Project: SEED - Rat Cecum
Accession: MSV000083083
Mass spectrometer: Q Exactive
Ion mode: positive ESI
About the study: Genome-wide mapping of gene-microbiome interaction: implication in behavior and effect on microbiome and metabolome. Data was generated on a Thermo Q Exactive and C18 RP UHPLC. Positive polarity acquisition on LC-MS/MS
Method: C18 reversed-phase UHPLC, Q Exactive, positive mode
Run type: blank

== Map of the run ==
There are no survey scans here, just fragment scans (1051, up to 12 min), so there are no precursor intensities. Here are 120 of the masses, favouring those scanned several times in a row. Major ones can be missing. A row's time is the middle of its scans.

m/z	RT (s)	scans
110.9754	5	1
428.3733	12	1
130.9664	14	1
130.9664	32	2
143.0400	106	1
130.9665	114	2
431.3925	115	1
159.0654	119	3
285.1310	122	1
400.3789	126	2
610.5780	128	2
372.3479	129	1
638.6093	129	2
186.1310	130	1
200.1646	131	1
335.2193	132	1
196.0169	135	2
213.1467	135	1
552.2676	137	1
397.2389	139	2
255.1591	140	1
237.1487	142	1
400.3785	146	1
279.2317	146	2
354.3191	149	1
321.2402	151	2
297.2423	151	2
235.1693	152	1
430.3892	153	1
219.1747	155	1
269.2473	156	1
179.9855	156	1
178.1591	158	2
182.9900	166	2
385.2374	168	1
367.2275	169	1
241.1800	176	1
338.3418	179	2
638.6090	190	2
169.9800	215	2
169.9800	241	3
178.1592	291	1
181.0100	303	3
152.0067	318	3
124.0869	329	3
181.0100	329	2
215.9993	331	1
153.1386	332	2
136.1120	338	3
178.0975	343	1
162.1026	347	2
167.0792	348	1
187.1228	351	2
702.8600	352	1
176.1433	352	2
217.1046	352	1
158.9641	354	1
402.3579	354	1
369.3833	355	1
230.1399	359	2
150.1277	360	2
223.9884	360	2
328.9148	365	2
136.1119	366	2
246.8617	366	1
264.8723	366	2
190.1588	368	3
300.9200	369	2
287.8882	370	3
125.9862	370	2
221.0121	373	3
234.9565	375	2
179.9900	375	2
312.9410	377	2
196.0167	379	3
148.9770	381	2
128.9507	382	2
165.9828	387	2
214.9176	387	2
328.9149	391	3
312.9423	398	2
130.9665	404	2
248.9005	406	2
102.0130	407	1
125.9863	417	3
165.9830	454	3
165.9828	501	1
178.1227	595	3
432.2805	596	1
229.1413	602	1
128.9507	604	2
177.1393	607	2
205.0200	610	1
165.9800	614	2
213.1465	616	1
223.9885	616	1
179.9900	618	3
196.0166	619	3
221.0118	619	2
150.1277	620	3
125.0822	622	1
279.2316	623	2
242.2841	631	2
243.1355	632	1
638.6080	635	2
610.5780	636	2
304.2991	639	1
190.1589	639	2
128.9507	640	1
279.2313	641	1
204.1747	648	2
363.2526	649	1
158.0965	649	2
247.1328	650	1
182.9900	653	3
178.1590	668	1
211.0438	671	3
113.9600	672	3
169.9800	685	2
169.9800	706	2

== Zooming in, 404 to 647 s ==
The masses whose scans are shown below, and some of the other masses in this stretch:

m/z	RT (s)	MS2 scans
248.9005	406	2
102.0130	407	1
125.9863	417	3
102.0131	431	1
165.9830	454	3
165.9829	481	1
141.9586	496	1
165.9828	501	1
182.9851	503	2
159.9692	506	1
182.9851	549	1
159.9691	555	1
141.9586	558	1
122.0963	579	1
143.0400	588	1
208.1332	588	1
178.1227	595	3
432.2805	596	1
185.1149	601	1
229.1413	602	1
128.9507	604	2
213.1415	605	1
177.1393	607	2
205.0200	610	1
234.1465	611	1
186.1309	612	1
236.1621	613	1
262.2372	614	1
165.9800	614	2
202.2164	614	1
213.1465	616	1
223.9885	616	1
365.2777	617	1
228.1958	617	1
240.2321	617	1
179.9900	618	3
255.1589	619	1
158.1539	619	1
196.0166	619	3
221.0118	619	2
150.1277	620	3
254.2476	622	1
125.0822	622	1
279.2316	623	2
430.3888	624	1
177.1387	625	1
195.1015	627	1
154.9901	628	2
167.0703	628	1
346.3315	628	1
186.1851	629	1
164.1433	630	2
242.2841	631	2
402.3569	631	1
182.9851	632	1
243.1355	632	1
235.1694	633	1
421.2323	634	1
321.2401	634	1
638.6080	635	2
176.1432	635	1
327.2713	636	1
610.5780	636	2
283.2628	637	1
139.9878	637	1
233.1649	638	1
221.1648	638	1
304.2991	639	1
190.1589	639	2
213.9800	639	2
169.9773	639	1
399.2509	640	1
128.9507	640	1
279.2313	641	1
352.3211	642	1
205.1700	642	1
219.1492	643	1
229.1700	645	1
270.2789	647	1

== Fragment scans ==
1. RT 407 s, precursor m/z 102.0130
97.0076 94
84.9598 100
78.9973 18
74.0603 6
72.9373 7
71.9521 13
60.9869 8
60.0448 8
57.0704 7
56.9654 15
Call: Reads as inorganic or metal-containing ion.

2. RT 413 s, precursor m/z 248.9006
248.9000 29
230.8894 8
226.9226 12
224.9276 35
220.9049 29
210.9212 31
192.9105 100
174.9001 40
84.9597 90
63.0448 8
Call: Reads as inorganic or metal-containing ion.

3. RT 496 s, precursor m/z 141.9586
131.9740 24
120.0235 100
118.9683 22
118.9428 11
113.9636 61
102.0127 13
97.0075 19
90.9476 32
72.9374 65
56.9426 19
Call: Reads as inorganic or metal-containing ion.

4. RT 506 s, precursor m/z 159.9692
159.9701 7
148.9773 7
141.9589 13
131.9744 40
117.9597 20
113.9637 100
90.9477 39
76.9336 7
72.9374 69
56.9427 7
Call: Reads as inorganic or metal-containing ion.

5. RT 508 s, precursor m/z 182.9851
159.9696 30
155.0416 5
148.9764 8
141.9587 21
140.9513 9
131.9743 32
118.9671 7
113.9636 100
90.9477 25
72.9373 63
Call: Reads as inorganic or metal-containing ion.

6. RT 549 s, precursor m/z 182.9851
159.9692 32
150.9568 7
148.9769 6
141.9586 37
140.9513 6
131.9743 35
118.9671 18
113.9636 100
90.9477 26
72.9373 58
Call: Reads as inorganic or metal-containing ion.

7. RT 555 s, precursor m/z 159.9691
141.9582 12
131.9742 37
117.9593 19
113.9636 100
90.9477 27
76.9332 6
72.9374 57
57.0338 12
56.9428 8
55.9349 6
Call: Reads as inorganic or metal-containing ion.

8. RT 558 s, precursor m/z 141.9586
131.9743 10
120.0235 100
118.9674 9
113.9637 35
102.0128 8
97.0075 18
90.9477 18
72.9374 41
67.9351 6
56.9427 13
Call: Reads as inorganic or metal-containing ion.

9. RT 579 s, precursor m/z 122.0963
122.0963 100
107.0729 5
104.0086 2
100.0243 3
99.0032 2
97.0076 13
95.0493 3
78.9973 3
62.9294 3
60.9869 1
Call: Likely formula C8H11N ([M+H]+, ion C8H12N+).

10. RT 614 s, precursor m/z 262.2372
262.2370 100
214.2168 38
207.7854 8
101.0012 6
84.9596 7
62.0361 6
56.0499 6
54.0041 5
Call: Tentatively N,N-bis(2-hydroxyethyl)decan-1-amine oxide, CCCCCCCCCC[N+]([O-])(CCO)CCO or a related isomer (C14H31NO3, [M+H]+). This scan alone may not settle the call.
Annotated peaks:
- 56.0499 C3H6N+
- 214.2168 C13H28NO+ loss of CH4O2
- 262.2370 precursor

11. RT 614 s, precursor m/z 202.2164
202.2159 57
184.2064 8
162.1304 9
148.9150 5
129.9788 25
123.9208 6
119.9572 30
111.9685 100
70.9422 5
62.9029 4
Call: Reads as inorganic or metal-containing ion.

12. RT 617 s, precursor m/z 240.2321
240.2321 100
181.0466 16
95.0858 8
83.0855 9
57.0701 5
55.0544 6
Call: Ion formula C15H30NO+; adduct and structure open.
Annotated peaks:
- 55.0544 C4H7+
- 57.0701 C4H9+
- 83.0855 C6H11+
- 95.0858 C7H11+
- 240.2321 precursor

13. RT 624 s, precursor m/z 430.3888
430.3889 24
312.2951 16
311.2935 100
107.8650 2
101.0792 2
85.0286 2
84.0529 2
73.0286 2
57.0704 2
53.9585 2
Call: Best ion formula, uncertain: C25H52NO4+.
Structure candidates for C25H52NO4 [M]+, most likely first:
- bis(2-hydroxyethyl)-methyl-(2-octadecanoyloxyethyl)azanium, CCCCCCCCCCCCCCCCCC(=O)OCC[N+](C)(CCO)CCO (0.45)
- not listed (0.55)
Annotated peaks:
- 311.2935 C20H39O2+
- 430.3889 precursor

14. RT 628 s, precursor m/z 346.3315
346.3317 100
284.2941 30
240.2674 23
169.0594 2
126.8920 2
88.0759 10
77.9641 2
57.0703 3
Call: Likely formula C20H43NO3 ([M+H]+, ion C20H44NO3+).
Structure candidates for C20H43NO3 [M+H]+, most likely first:
- 2-[2-(2-hydroxyethoxy)ethyl-tetradecylamino]ethanol, CCCCCCCCCCCCCCN(CCO)CCOCCO (0.46)
- not listed (0.54)
Annotated peaks:
- 57.0703 C4H9+
- 88.0759 C4H10NO+
- 284.2941 C18H38NO+ loss of C2H6O2
- 346.3317 precursor

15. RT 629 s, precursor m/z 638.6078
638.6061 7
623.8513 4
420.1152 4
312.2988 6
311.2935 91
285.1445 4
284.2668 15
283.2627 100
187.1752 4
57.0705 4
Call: Tentative formulas, best first: C40H80NO4+ 0.79. Under C40H80NO4+: assigned product ions: 311.2935 C20H39O2+, 283.2627 C18H35O2+. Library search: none.

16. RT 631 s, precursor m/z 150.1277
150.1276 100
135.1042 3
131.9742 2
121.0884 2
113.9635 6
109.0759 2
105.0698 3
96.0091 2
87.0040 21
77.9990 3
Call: Ion formula C10H16N+; adduct and structure open.

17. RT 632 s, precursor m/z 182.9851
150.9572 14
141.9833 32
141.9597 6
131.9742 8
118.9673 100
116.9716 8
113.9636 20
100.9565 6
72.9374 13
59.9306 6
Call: Reads as inorganic or metal-containing ion.

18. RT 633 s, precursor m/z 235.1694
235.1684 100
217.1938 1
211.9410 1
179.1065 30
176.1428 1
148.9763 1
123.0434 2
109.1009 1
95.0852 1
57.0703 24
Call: Tentatively 3,5-Ditert-butyl-4-hydroxybenzaldehyde, CC(C)(C)c1cc(C=O)cc(C(C)(C)C)c1O or a related isomer (C15H22O2, [M+H]+).
Structure candidates for C15H22O2 [M+H]+, most likely first:
- 3,5-Ditert-butyl-4-hydroxybenzaldehyde, CC(C)(C)c1cc(C=O)cc(C(C)(C)C)c1O (0.46)
- 3,5-Di-tert-butylsalicylaldehyde, CC(C)(C)c1cc(C=O)c(O)c(C(C)(C)C)c1 (0.06)
- not listed (0.48)
Annotated peaks:
- 57.0703 C4H9+
- 95.0852 C7H11+
- 123.0434 C7H7O2+
- 179.1065 C11H15O2+ loss of C4H8
- 235.1684 precursor

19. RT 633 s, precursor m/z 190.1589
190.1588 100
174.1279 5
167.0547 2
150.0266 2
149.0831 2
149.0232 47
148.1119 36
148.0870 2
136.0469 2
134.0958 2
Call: Ion formula C13H20N+; adduct and structure open.

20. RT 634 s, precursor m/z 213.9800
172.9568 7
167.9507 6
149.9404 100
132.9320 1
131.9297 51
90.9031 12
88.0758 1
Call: Reads as inorganic or metal-containing ion.

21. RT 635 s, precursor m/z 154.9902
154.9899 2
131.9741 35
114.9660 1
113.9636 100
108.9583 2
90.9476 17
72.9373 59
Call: Reads as inorganic or metal-containing ion.

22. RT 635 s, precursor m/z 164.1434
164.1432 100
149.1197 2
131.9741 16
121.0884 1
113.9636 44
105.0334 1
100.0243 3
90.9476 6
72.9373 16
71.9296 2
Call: Reads as inorganic or metal-containing ion.

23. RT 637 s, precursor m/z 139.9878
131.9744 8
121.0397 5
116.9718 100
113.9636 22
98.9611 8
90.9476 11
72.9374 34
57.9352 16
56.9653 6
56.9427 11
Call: Reads as inorganic or metal-containing ion.

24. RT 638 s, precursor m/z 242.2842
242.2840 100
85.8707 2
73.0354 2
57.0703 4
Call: Ion formula C16H36N+; adduct and structure open. Likely class: Organonitrogen compounds.
Annotated peaks:
- 57.0703 C4H9+
- 242.2840 precursor

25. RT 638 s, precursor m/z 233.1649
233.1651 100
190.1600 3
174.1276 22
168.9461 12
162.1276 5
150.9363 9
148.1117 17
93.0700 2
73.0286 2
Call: Likely formula C14H20N2O ([M+H]+, ion C14H21N2O+).
Annotated peaks:
- 93.0700 C7H9+
- 148.1117 C10H14N+ loss of C4H7NO
- 162.1276 C11H16N+ loss of C3H5NO
- 174.1276 C12H16N+ loss of C2H5NO
- 190.1600 C13H20N+ loss of HNCO
- 233.1651 precursor

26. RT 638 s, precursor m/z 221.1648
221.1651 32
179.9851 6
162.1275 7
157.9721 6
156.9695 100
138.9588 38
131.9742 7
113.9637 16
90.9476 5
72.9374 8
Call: Reads as inorganic or metal-containing ion.

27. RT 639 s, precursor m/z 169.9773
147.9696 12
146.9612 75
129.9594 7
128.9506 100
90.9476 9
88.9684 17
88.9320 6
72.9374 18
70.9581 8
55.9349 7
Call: Reads as inorganic or metal-containing ion.

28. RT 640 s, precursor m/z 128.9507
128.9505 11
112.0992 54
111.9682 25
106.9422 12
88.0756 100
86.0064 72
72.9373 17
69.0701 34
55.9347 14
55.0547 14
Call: Reads as iron adduct ion (FeC2H3NO2+). This scan alone may not settle the call.

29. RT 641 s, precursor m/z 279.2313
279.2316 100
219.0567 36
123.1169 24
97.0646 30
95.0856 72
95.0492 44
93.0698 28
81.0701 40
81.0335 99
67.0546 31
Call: Tentatively 1-(furan-2-yl)tetradecan-2-one, CCCCCCCCCCCCC(=O)Cc1ccco1 or a related isomer (C18H30O2, [M+H]+).
Annotated peaks:
- 67.0546 C5H7+
- 81.0335 C5H5O+
- 81.0701 C6H9+
- 93.0698 C7H9+
- 95.0492 C6H7O+
- 95.0856 C7H11+
- 97.0646 C6H9O+
- 123.1169 C9H15+
- 279.2316 precursor

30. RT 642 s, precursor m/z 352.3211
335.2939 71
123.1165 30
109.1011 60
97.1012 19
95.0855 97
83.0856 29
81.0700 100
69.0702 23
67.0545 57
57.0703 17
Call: Likely formula C22H38O2 ([M+NH4]+, ion C22H42NO2+).
Annotated peaks:
- 57.0703 C4H9+
- 67.0545 C5H7+
- 69.0702 C5H9+
- 81.0700 C6H9+
- 83.0856 C6H11+
- 95.0855 C7H11+
- 97.1012 C7H13+
- 109.1011 C8H13+
- 123.1165 C9H15+
- 335.2939 C22H39O2+ loss of NH3

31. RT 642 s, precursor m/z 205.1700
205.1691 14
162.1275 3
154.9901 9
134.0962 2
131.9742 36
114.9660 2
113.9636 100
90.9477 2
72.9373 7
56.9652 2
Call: Best ion formula, uncertain: C13H21N2+. This ion alone may not settle the call. Some main peaks are unassigned, so the spectrum may be mixed.

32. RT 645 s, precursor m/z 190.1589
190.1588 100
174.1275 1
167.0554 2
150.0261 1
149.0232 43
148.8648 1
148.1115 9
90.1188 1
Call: Ion formula C13H20N+; adduct and structure open. This scan alone may not settle the call.

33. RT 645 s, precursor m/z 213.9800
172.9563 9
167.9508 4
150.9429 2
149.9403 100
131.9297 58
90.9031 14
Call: Reads as inorganic or metal-containing ion.

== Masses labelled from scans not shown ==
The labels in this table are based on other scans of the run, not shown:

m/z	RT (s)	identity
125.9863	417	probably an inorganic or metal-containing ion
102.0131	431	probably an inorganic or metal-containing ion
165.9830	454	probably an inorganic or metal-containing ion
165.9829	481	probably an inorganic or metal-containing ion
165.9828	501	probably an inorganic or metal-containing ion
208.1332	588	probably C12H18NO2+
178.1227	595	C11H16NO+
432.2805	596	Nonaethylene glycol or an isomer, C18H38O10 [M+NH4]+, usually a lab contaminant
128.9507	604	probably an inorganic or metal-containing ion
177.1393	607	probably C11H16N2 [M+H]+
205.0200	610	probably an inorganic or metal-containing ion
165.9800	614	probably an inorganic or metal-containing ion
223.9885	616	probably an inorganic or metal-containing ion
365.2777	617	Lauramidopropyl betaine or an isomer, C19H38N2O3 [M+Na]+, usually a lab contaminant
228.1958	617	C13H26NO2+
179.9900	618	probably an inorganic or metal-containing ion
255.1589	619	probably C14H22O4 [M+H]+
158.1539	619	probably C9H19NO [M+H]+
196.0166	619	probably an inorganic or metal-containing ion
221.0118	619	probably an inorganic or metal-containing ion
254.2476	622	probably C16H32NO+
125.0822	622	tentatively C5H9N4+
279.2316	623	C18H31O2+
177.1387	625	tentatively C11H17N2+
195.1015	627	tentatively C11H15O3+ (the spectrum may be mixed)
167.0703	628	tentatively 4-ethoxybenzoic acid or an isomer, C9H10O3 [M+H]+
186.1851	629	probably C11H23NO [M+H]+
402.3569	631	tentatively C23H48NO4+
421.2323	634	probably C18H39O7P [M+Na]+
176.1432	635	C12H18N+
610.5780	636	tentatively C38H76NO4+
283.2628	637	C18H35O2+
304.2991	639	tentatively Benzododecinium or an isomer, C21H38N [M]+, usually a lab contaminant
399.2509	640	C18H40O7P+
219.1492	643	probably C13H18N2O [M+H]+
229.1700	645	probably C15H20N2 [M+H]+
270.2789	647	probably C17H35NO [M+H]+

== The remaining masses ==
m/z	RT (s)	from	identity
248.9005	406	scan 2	probably an inorganic or metal-containing ion
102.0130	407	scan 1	probably an inorganic or metal-containing ion
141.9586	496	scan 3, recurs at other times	probably an inorganic or metal-containing ion (perhaps background, or a peak's tail)
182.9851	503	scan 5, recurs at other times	probably an inorganic or metal-containing ion (perhaps background, or a peak's tail)
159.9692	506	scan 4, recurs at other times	probably an inorganic or metal-containing ion (perhaps background, or a peak's tail)
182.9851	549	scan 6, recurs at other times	probably an inorganic or metal-containing ion (perhaps background, or a peak's tail)
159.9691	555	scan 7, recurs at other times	probably an inorganic or metal-containing ion (perhaps background, or a peak's tail)
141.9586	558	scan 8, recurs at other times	probably an inorganic or metal-containing ion (perhaps background, or a peak's tail)
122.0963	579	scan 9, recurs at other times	probably C8H11N [M+H]+ (perhaps background, or a peak's tail)
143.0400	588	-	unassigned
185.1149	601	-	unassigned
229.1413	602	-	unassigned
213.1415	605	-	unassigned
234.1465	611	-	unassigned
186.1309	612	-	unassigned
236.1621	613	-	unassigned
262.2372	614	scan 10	tentatively N,N-bis(2-hydroxyethyl)decan-1-amine oxide or an isomer, C14H31NO3 [M+H]+, usually a lab contaminant
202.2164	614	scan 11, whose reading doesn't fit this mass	unassigned
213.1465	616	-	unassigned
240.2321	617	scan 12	C15H30NO+
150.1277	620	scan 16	probably C10H16N+
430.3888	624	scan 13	tentatively C25H52NO4+
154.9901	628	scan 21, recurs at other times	probably an inorganic or metal-containing ion (perhaps background, or a peak's tail)
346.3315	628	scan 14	probably C20H43NO3 [M+H]+
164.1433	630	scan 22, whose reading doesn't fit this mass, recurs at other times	unassigned (perhaps background, or a peak's tail)
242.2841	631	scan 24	C16H36N+
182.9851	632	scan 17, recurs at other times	probably an inorganic or metal-containing ion (perhaps background, or a peak's tail)
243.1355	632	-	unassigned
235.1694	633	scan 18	tentatively 3,5-Ditert-butyl-4-hydroxybenzaldehyde or an isomer, C15H22O2 [M+H]+, usually a lab contaminant
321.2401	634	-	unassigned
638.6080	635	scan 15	unassigned
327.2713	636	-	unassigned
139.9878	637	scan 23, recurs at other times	probably an inorganic or metal-containing ion (perhaps background, or a peak's tail)
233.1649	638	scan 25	probably C14H20N2O [M+H]+
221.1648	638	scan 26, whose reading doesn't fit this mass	unassigned
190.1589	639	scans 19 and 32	probably C13H20N+
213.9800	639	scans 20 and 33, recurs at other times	probably an inorganic or metal-containing ion (perhaps background, or a peak's tail)
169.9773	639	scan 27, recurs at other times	probably an inorganic or metal-containing ion (perhaps background, or a peak's tail)
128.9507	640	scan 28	probably an iron adduct ion
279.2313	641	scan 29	tentatively 1-(furan-2-yl)tetradecan-2-one or an isomer, C18H30O2 [M+H]+
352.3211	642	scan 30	probably C22H38O2 [M+NH4]+
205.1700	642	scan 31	tentatively C13H21N2+ (the spectrum may be mixed)